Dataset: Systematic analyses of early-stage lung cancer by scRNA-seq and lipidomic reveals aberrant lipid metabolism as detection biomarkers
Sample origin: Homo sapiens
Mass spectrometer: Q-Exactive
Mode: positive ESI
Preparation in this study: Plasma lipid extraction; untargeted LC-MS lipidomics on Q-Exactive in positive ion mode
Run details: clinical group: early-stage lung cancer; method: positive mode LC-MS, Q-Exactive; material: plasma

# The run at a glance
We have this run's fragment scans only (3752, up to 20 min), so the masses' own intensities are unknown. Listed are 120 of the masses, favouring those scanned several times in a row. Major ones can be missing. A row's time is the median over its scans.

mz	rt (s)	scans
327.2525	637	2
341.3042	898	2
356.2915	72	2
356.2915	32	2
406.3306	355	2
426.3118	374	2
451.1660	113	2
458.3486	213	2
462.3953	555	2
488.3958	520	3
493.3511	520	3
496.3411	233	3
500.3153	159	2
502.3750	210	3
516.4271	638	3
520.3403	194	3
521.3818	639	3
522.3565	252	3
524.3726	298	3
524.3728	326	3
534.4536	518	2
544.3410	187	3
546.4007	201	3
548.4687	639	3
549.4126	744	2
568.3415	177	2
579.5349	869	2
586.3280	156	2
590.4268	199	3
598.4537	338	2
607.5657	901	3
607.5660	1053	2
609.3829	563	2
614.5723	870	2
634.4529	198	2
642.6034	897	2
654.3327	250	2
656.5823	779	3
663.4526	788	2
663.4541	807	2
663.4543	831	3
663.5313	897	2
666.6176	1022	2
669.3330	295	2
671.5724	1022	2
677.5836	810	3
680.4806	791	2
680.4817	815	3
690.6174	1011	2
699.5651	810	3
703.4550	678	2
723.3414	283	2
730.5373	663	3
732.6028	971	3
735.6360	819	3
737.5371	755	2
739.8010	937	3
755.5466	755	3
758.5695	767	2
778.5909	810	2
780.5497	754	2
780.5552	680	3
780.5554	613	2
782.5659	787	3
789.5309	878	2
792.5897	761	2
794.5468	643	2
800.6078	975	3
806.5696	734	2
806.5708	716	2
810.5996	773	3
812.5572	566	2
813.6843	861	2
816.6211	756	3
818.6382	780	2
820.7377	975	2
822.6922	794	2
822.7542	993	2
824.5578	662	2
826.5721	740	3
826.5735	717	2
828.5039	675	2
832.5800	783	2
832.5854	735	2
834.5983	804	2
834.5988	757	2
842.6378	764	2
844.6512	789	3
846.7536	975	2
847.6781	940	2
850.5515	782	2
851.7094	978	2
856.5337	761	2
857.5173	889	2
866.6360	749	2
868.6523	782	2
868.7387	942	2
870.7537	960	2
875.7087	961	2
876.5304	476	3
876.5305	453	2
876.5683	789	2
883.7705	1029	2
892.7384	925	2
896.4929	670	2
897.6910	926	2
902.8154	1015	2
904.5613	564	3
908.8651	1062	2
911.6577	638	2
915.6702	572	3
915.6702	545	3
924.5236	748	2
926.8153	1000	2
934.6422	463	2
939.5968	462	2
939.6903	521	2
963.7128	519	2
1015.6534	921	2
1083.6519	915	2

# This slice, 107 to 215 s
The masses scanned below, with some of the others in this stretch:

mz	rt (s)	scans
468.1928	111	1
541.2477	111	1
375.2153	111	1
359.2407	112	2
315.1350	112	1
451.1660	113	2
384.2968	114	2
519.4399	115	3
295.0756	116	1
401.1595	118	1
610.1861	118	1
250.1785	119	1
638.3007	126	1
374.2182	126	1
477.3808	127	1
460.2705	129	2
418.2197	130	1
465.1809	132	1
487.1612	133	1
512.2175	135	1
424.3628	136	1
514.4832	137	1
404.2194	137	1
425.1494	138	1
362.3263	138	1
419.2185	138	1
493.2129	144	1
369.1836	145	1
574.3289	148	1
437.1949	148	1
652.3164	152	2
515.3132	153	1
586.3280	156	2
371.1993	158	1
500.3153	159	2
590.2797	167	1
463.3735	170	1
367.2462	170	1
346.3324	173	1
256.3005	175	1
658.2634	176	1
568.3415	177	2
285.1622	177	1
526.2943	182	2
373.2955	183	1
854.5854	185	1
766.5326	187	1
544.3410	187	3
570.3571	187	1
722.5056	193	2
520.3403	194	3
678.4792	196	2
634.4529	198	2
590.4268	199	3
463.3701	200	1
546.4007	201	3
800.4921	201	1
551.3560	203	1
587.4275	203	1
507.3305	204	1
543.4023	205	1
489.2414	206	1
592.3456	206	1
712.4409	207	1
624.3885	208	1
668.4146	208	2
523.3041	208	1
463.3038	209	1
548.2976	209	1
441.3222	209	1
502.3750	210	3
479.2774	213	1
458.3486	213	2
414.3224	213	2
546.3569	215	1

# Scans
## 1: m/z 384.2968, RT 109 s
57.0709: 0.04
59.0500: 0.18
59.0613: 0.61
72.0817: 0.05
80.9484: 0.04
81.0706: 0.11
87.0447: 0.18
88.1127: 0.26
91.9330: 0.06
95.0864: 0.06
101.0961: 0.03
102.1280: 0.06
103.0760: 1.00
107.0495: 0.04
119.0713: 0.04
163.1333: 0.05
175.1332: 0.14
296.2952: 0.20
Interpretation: Fragments with one fitting formula: 102.1280 C6H16N+, 95.0864 C7H11+, 88.1127 C5H14N+, 87.0447 C4H7O2+, 81.0706 C6H9+, 72.0817 C4H10N+, 59.0613 C2H7N2+, 59.0500 C3H7O+. Tentative formulas, best first: C19H38N5O3+, score 0.11. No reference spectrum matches.

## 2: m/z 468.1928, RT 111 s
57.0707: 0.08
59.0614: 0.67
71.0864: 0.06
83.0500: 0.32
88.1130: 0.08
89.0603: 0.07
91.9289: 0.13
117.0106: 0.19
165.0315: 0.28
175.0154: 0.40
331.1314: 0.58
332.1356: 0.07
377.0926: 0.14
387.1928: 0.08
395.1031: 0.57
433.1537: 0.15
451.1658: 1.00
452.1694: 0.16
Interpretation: Losses from the precursor: NH3 to 451.1658. Fragments with one fitting formula: 89.0603 C4H9O2+, 88.1130 C5H14N+, 71.0864 C5H11+, 59.0614 C2H7N2+, 57.0707 C4H9+. Tentative formulas, best first: C21H31N3O7P+, score 0.10. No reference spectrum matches.

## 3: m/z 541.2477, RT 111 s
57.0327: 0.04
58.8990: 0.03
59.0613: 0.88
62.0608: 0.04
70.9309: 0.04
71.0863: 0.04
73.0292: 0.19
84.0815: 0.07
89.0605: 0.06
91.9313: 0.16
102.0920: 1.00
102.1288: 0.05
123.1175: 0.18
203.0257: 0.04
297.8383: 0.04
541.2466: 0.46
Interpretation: Fragments with one fitting formula: 123.1175 C9H15+, 89.0605 C4H9O2+, 84.0815 C5H10N+, 73.0292 C3H5O2+, 59.0613 C2H7N2+. No formula scored well. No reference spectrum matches.

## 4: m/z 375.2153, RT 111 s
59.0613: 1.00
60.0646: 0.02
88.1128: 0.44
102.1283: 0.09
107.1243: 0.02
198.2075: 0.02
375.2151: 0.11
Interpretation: The ion is C22H31O5+. A better scan would help confirm this. Much of the strong signal is not assigned to this ion.

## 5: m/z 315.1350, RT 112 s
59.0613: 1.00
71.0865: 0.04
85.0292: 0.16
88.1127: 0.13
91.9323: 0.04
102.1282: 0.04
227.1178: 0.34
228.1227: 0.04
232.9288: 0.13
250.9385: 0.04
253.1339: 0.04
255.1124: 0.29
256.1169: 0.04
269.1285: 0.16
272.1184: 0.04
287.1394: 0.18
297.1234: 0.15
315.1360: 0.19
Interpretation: Ion formula probably C17H19N2O4+. (p = 0.72).
Fragment ions:
59.0613: C2H7N2+
85.0292: C4H5O2+
227.1178: C14H15N2O+ (loss of C3H4O3)
253.1339: C16H17N2O+ (loss of CH2O3)
255.1124: C15H15N2O2+ (loss of C2H4O2)
269.1285: C16H17N2O2+ (loss of CH2O2)
287.1394: C16H19N2O3+ (loss of CO)
297.1234: C17H17N2O3+ (loss of H2O)
315.1360: precursor
Structure candidates for C17H18N2O4 [M+H]+, most likely first:
C=CC1=C(C)C(=O)NC1=Cc1[nH]c(C=O)c(CCC(=O)O)c1C, p=0.06
DMCM, CCc1c(C(=O)OC)ncc2[nH]c3cc(OC)c(OC)cc3c12, p=0.05
C=CC1=C(C)C(=Cc2[nH]c(C=O)c(CCC(=O)O)c2C)NC1=O, p=0.04
something else, p=0.85

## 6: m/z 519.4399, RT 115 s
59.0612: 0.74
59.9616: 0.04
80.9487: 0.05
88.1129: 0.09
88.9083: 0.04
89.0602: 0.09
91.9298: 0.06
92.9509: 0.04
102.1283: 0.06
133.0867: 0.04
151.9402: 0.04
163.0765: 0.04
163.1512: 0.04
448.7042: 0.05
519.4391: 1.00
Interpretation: The ion is C31H60NaO4+. Another ion of the same compound would help confirm this.

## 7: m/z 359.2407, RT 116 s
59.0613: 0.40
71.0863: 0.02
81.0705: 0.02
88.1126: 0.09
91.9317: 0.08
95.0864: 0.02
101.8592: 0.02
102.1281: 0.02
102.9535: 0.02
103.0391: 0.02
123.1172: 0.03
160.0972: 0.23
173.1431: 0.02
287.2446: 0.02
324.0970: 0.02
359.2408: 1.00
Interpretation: The ion is C17H36NaO6+. Another ion of the same compound would help confirm this.

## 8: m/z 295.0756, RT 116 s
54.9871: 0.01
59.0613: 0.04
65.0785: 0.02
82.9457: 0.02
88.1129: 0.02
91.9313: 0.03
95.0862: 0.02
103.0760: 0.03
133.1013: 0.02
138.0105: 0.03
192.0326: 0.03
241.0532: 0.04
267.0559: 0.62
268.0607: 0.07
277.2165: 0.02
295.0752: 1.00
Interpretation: [M+H]+ of C16H11ClN4; best candidate, uncertain: estazolam, Clc1ccc2c(c1)C(c1ccccc1)=NCc1nncn1-2. (p = 0.59). Class: Benzodiazepines.
Fragment ions:
138.0105: C7H5ClN+ (loss of C9H7N3)
192.0326: C9H7ClN3+ (loss of C7H5N)
241.0532: C14H10ClN2+ (loss of C2H2N2)
295.0752: precursor
Structure candidates for C16H11ClN4 [M+H]+, most likely first:
estazolam, Clc1ccc2c(c1)C(c1ccccc1)=NCc1nncn1-2, p=0.59
something else, p=0.41

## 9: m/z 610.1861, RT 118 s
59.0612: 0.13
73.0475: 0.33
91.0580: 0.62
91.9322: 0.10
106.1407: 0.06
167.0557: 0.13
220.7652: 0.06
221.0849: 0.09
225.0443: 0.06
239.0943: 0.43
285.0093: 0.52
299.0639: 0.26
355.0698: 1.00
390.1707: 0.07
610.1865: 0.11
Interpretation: Likely siloxane background ion. (p = 0.95)

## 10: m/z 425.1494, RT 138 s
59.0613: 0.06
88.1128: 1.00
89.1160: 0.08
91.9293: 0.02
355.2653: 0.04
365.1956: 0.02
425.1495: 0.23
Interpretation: Fragments with one fitting formula: 88.1128 C5H14N+, 59.0613 C2H7N2+. No formula scored well. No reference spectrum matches.

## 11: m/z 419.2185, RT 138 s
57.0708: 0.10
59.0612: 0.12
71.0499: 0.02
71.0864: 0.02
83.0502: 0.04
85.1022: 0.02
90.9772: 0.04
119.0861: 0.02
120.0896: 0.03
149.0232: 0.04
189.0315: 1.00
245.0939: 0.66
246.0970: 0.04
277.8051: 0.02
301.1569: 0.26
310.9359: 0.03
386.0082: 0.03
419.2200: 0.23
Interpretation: Fragments with one fitting formula: 59.0612 C2H7N2+, 57.0708 C4H9+. Tentative formulas, best first: C22H31N2O6+, score 0.18. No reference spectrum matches.

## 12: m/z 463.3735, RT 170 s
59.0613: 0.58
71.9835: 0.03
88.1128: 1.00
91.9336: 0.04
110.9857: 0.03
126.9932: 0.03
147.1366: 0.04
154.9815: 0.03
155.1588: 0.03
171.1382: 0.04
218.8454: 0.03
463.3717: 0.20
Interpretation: The ion is C27H52NaO4+. Another ion of the same compound would help confirm this. Much of the strong signal is not assigned to this ion.

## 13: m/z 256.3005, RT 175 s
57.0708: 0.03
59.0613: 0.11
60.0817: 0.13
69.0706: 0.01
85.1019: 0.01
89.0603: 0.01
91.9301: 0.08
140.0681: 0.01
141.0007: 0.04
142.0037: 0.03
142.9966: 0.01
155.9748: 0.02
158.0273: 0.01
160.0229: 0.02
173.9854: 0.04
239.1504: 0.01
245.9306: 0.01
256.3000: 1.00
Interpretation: The ion is C17H38N+. A better scan would help confirm this.

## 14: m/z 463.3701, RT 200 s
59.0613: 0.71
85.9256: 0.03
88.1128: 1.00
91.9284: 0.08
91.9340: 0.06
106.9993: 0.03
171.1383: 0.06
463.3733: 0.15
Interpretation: Fragments with one fitting formula: 88.1128 C5H14N+, 59.0613 C2H7N2+. No formula scored well. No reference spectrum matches.

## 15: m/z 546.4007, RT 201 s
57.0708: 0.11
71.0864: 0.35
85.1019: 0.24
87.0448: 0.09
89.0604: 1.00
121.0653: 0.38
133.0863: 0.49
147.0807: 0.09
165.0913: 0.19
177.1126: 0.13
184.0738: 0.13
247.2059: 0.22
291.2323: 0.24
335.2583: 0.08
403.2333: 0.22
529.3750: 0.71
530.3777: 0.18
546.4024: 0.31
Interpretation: [M+NH4]+ of C29H52O8; a weak lead is CCCCCCCCCc1ccc(OCCOCCOCCOCCOCCOCCOCCO)cc1 or something close to it. (p = 0.52). Class: Benzene and substituted derivatives.
Fragment ions:
57.0708: C4H9+
71.0864: C5H11+
85.1019: C6H13+
87.0448: C4H7O2+
121.0653: C8H9O+
147.0807: C10H11O+
165.0913: C10H13O2+
247.2059: C17H27O+
291.2323: C19H31O2+
403.2333: C20H35O8+ (loss of C9H21N)
529.3750: C29H53O8+ (loss of NH3)
546.4024: precursor
Structure candidates for C29H52O8 [M+NH4]+, most likely first:
CCCCCCCCCc1ccc(OCCOCCOCCOCCOCCOCCOCCO)cc1, p=0.22
CCCCCCC(C)(C)c1ccc(OCCOCCOCCOCCOCCOCCOCCO)cc1, p=0.18
something else, p=0.60

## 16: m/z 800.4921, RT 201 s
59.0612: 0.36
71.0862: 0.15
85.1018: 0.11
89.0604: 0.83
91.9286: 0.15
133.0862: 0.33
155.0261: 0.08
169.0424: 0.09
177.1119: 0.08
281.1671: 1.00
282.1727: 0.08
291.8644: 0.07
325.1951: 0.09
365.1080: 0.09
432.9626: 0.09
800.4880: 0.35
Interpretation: Fragments with one fitting formula: 89.0604 C4H9O2+, 85.1018 C6H13+, 71.0862 C5H11+, 59.0612 C2H7N2+. Often a marker: 89.0604 (polyethylene glycol unit); isomers are possible. No formula scored well. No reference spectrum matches.

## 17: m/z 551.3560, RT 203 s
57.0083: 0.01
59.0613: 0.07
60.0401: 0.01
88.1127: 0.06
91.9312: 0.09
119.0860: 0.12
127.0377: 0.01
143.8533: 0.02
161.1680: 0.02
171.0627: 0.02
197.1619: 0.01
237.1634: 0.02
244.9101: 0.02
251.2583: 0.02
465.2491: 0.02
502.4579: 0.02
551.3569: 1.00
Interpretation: Appears at about the same time as scan 15, and together they fit one molecule, C29H52O8, as [M+NH4]+ there and [M+Na]+ here. The ion is then C29H52NaO8+.

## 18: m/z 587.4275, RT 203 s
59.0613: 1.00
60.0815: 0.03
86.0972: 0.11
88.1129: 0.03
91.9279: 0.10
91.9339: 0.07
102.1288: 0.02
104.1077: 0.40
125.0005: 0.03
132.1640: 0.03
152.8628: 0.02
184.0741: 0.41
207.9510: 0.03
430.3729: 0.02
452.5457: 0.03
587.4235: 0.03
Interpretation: Fragments with one fitting formula: 104.1077 C5H14NO+, 86.0972 C5H12N+, 59.0613 C2H7N2+. Often a marker: 104.1077 (choline); isomers are possible. No formula scored well. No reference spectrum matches.

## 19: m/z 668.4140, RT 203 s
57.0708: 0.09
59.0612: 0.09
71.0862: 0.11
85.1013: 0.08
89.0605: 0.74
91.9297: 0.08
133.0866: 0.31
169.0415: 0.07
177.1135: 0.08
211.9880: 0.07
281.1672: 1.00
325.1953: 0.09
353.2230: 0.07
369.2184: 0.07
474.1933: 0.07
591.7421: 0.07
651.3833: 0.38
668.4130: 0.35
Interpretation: Fragments with one fitting formula: 89.0605 C4H9O2+, 85.1013 C6H13+, 71.0862 C5H11+, 59.0612 C2H7N2+, 57.0708 C4H9+. Often a marker: 89.0605 (polyethylene glycol unit); isomers are possible. No formula scored well. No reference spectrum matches.

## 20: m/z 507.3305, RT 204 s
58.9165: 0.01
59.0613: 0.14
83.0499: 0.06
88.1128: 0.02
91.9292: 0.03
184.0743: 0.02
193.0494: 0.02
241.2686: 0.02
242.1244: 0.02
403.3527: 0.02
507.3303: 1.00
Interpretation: The ion is C27H48NaO7+. Another ion of the same compound would help confirm this.

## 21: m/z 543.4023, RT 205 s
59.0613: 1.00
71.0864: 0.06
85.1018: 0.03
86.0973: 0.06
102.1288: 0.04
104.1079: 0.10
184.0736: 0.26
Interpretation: Fragments with one fitting formula: 104.1079 C5H14NO+, 86.0973 C5H12N+, 71.0864 C5H11+, 59.0613 C2H7N2+. Tentative formulas, best first: C29H55N2O7+, score 0.13. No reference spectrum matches.

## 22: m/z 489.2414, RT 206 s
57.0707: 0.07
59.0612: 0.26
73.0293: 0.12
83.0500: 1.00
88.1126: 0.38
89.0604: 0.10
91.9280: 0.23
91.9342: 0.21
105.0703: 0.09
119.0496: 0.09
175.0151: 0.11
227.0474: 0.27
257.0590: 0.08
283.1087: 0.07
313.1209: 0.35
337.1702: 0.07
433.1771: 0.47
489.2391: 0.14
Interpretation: Fragments with one fitting formula: 105.0703 C8H9+, 89.0604 C4H9O2+, 88.1126 C5H14N+, 73.0293 C3H5O2+, 59.0612 C2H7N2+, 57.0707 C4H9+. No formula scored well. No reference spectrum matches.

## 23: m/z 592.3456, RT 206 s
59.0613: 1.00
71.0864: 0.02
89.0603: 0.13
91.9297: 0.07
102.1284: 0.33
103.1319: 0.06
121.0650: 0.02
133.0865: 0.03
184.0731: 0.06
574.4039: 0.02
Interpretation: Fragments with one fitting formula: 102.1284 C6H16N+, 89.0603 C4H9O2+, 59.0613 C2H7N2+. No formula scored well. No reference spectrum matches.

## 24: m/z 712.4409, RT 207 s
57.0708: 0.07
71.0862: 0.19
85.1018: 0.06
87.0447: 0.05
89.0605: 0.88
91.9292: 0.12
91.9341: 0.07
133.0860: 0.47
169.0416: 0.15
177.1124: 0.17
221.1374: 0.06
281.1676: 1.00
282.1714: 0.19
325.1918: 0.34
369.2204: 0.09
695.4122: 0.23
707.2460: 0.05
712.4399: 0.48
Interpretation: Losses from the precursor: NH3 to 695.4122. Fragments with one fitting formula: 89.0605 C4H9O2+, 87.0447 C4H7O2+, 85.1018 C6H13+, 71.0862 C5H11+, 57.0708 C4H9+. Often a marker: 89.0605 (polyethylene glycol unit); isomers are possible. Tentative formulas, best first: C34H67NO12P+, score 0.30; C36H62N3O11+, score 0.13. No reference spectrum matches.

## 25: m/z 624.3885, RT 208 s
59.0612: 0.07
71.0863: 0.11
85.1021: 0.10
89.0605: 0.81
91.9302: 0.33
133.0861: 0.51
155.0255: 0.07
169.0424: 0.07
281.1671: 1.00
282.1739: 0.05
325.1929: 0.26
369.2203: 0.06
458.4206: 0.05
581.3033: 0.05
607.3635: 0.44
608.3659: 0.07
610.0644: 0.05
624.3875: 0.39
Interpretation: Losses from the precursor: NH3 to 607.3635. Fragments with one fitting formula: 89.0605 C4H9O2+, 85.1021 C6H13+, 71.0863 C5H11+, 59.0612 C2H7N2+. Often a marker: 89.0605 (polyethylene glycol unit); isomers are possible. Tentative formulas, best first: C30H59NO10P+, score 0.40. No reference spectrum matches.

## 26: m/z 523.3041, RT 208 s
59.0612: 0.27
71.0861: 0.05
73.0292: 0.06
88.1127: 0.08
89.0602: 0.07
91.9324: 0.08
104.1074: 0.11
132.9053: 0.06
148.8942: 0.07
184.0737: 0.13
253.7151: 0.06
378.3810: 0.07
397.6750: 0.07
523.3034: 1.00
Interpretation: Fragments with one fitting formula: 104.1074 C5H14NO+, 89.0602 C4H9O2+, 88.1127 C5H14N+, 73.0292 C3H5O2+, 71.0861 C5H11+, 59.0612 C2H7N2+. Often a marker: 104.1074 (choline), 89.0602 (polyethylene glycol unit); isomers are possible. No formula scored well. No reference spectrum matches.

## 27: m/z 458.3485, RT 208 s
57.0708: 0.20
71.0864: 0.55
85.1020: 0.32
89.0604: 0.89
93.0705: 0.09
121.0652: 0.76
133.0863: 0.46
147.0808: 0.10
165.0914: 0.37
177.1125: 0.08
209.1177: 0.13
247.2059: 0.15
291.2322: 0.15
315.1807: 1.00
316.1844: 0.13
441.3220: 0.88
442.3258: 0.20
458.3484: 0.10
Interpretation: [M+NH4]+ of C25H44O6; a weak lead is CCCCCCC(C)(C)c1ccc(OCCOCCOCCOCCOCCO)cc1 or something close to it. (p = 0.52).
Fragment ions:
57.0708: C4H9+
71.0864: C5H11+
85.1020: C6H13+
93.0705: C7H9+
121.0652: C8H9O+
147.0808: C10H11O+
165.0914: C10H13O2+
209.1177: C12H17O3+
247.2059: C17H27O+
315.1807: C16H27O6+ (loss of C9H21N)
441.3220: C25H45O6+ (loss of NH3)
458.3484: precursor
Structure candidates for C25H44O6 [M+NH4]+, most likely first:
CCCCCCC(C)(C)c1ccc(OCCOCCOCCOCCOCCO)cc1, p=0.40
CCCCCCCCCc1ccc(OCCOCCOCCOCCOCCO)cc1, p=0.12
CCC(C)CCC(CC)c1ccc(OCCOCCOCCOCCOCCO)cc1, p=0.03
something else, p=0.45

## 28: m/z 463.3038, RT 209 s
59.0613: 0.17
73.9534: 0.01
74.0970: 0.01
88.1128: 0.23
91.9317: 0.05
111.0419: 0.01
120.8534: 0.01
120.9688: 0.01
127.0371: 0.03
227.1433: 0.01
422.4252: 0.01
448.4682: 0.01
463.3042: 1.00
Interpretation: Appears at about the same time as scan 27, and the two masses fit one molecule, C25H44O6, as [M+NH4]+ there and [M+Na]+ here. The ion is then C25H44NaO6+.

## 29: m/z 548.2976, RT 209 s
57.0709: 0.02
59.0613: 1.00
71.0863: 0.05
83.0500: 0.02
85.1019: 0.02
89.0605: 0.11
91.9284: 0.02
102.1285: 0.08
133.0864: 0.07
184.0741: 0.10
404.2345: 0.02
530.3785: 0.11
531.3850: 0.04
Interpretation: Fragments with one fitting formula: 102.1285 C6H16N+, 89.0605 C4H9O2+, 71.0863 C5H11+, 59.0613 C2H7N2+. No formula scored well. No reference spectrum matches.

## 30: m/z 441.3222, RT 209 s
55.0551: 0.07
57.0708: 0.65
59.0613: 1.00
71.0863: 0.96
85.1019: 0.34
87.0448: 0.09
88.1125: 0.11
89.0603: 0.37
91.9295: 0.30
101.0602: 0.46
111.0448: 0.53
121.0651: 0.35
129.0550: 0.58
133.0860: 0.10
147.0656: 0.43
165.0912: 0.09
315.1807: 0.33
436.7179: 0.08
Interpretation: Appears at about the same time as scan 27, and the two masses fit one molecule, C25H44O6, as [M+NH4]+ there and [M+H]+ here. So this ion is probably C25H45O6+.
Fragment ions:
55.0551: C4H7+
57.0708: C4H9+
71.0863: C5H11+
85.1019: C6H13+
87.0448: C4H7O2+
101.0602: C5H9O2+
111.0448: C6H7O2+
121.0651: C8H9O+
129.0550: C6H9O3+
147.0656: C6H11O4+
165.0912: C10H13O2+
315.1807: C16H27O6+ (loss of C9H18)

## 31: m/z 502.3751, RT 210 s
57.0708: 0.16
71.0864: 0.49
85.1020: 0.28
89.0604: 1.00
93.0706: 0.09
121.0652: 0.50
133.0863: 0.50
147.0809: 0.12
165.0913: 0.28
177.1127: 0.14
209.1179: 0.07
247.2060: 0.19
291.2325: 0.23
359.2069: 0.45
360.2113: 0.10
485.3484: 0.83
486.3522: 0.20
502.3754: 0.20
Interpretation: Ion C27H52NO7+, likely [M+NH4]+ of C27H48O7; structure open. (p = 0.97). Class: Benzene and substituted derivatives.
Fragment ions:
57.0708: C4H9+
71.0864: C5H11+
85.1020: C6H13+
93.0706: C7H9+
121.0652: C8H9O+
147.0809: C10H11O+
165.0913: C10H13O2+
209.1179: C12H17O3+
247.2060: C17H27O+
359.2069: C18H31O7+ (loss of C9H21N)
485.3484: C27H49O7+ (loss of NH3)
502.3754: precursor
Structure candidates for C27H48O7 [M+NH4]+, most likely first:
CCCCCCC(C)(C)c1ccc(OCCOCCOCCOCCOCCOCCO)cc1, p=0.21
CCCCCCCCCc1ccc(OCCOCCOCCOCCOCCOCCO)cc1, p=0.14
something else, p=0.65

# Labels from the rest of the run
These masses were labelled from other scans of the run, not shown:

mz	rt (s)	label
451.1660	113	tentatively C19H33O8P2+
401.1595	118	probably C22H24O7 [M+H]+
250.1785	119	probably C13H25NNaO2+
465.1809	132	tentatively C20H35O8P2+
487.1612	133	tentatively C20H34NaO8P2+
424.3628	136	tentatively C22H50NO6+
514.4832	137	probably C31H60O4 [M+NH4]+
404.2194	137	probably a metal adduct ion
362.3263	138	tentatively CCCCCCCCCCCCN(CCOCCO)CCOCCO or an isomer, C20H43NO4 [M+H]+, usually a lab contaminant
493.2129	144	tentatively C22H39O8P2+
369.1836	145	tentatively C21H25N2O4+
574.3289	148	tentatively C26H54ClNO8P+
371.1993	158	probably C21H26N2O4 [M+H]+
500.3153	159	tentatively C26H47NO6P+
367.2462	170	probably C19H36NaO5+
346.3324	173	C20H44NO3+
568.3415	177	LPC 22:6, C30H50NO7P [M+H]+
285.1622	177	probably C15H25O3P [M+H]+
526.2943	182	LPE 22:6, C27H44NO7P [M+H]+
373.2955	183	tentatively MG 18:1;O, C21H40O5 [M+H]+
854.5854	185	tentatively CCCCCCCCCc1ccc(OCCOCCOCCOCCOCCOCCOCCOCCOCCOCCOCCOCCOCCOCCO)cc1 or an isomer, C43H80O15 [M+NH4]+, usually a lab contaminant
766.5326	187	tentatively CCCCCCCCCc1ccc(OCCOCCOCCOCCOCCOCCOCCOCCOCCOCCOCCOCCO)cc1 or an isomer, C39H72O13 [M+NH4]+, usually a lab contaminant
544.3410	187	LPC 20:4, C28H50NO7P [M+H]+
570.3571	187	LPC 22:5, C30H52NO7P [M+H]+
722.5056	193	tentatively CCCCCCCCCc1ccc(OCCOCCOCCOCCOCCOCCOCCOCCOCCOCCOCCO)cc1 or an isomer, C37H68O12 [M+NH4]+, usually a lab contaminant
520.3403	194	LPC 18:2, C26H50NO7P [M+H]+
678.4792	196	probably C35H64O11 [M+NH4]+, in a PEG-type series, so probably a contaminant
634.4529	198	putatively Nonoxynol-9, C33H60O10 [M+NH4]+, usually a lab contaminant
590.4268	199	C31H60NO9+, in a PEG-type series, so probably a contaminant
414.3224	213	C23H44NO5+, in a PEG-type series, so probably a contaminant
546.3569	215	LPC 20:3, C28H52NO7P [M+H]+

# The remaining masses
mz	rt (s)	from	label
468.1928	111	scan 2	unknown
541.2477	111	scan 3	unknown
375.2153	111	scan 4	probably C22H31O5+ (the spectrum may be mixed)
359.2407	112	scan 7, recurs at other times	probably C17H36NaO6+ (perhaps background, or a peak's tail)
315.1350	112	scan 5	tentatively C17H19N2O4+
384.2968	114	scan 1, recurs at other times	unknown (perhaps background, or a peak's tail)
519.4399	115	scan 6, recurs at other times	probably C31H60NaO4+ (perhaps background, or a peak's tail)
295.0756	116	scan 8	tentatively estazolam, C16H11ClN4 [M+H]+
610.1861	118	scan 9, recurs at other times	probably a siloxane background ion (perhaps background, or a peak's tail)
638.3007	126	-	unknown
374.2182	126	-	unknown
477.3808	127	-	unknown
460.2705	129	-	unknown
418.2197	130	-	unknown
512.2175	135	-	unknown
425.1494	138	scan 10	unknown
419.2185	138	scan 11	unknown
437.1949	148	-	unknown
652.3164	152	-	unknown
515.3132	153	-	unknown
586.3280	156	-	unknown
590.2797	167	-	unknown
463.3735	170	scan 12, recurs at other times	probably C27H52NaO4+ (the spectrum may be mixed) (perhaps background, or a peak's tail)
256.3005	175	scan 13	probably C17H38N+
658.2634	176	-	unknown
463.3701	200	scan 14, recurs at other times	unknown (perhaps background, or a peak's tail)
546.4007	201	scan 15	tentatively CCCCCCCCCc1ccc(OCCOCCOCCOCCOCCOCCOCCO)cc1 or an isomer, C29H52O8 [M+NH4]+, usually a lab contaminant
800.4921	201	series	likely an ethoxylated polymer, one of a series with steps of C2H4O
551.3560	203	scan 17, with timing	probably [M+Na]+ of the molecule that gives 546.4007 (tentatively CCCCCCCCCc1ccc(OCCOCCOCCOCCOCCOCCOCCO)cc1 or an isomer), usually a lab contaminant
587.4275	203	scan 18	unknown
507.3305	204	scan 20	probably C27H48NaO7+
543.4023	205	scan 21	unknown
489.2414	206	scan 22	unknown
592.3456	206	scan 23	unknown
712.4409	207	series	likely an ethoxylated polymer, one of a series with steps of C2H4O
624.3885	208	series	likely an ethoxylated polymer, one of a series with steps of C2H4O
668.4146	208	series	likely an ethoxylated polymer, one of a series with steps of C2H4O
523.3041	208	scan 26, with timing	probably [M+K]+ of the molecule that gives 502.3750 (C27H48O7), in a PEG-type series, so probably a contaminant
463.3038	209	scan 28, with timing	probably [M+Na]+ of the molecule that gives 458.3486 (tentatively CCCCCCC(C)(C)c1ccc(OCCOCCOCCOCCOCCO)cc1 or an isomer), usually a lab contaminant
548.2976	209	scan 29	unknown
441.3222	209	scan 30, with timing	probably [M+H]+ of the molecule that gives 458.3486 (tentatively CCCCCCC(C)(C)c1ccc(OCCOCCOCCOCCOCCO)cc1 or an isomer), usually a lab contaminant
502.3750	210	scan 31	probably C27H48O7 [M+NH4]+, in a PEG-type series, so probably a contaminant
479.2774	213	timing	probably [M+K]+ of the molecule that gives 458.3486 (tentatively CCCCCCC(C)(C)c1ccc(OCCOCCOCCOCCOCCO)cc1 or an isomer), usually a lab contaminant
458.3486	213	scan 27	tentatively CCCCCCC(C)(C)c1ccc(OCCOCCOCCOCCOCCO)cc1 or an isomer, C25H44O6 [M+NH4]+, usually a lab contaminant

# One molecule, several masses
- At 201 s, 2 masses probably come from one molecule, tentatively CCCCCCCCCc1ccc(OCCOCCOCCOCCOCCOCCOCCO)cc1 or an isomer (C29H52O8), usually a lab contaminant: 546.4007 [M+NH4]+ and 551.3560 [M+Na]+.
- At 210 s, 2 masses probably come from one molecule, C27H48O7, in a PEG-type series, so probably a contaminant: 502.3750 [M+NH4]+ and 523.3041 [M+K]+.
- At 213 s, 4 masses probably come from one molecule, tentatively CCCCCCC(C)(C)c1ccc(OCCOCCOCCOCCOCCO)cc1 or an isomer (C25H44O6), usually a lab contaminant: 458.3486 [M+NH4]+, 441.3222 [M+H]+, 463.3038 [M+Na]+ and 479.2774 [M+K]+.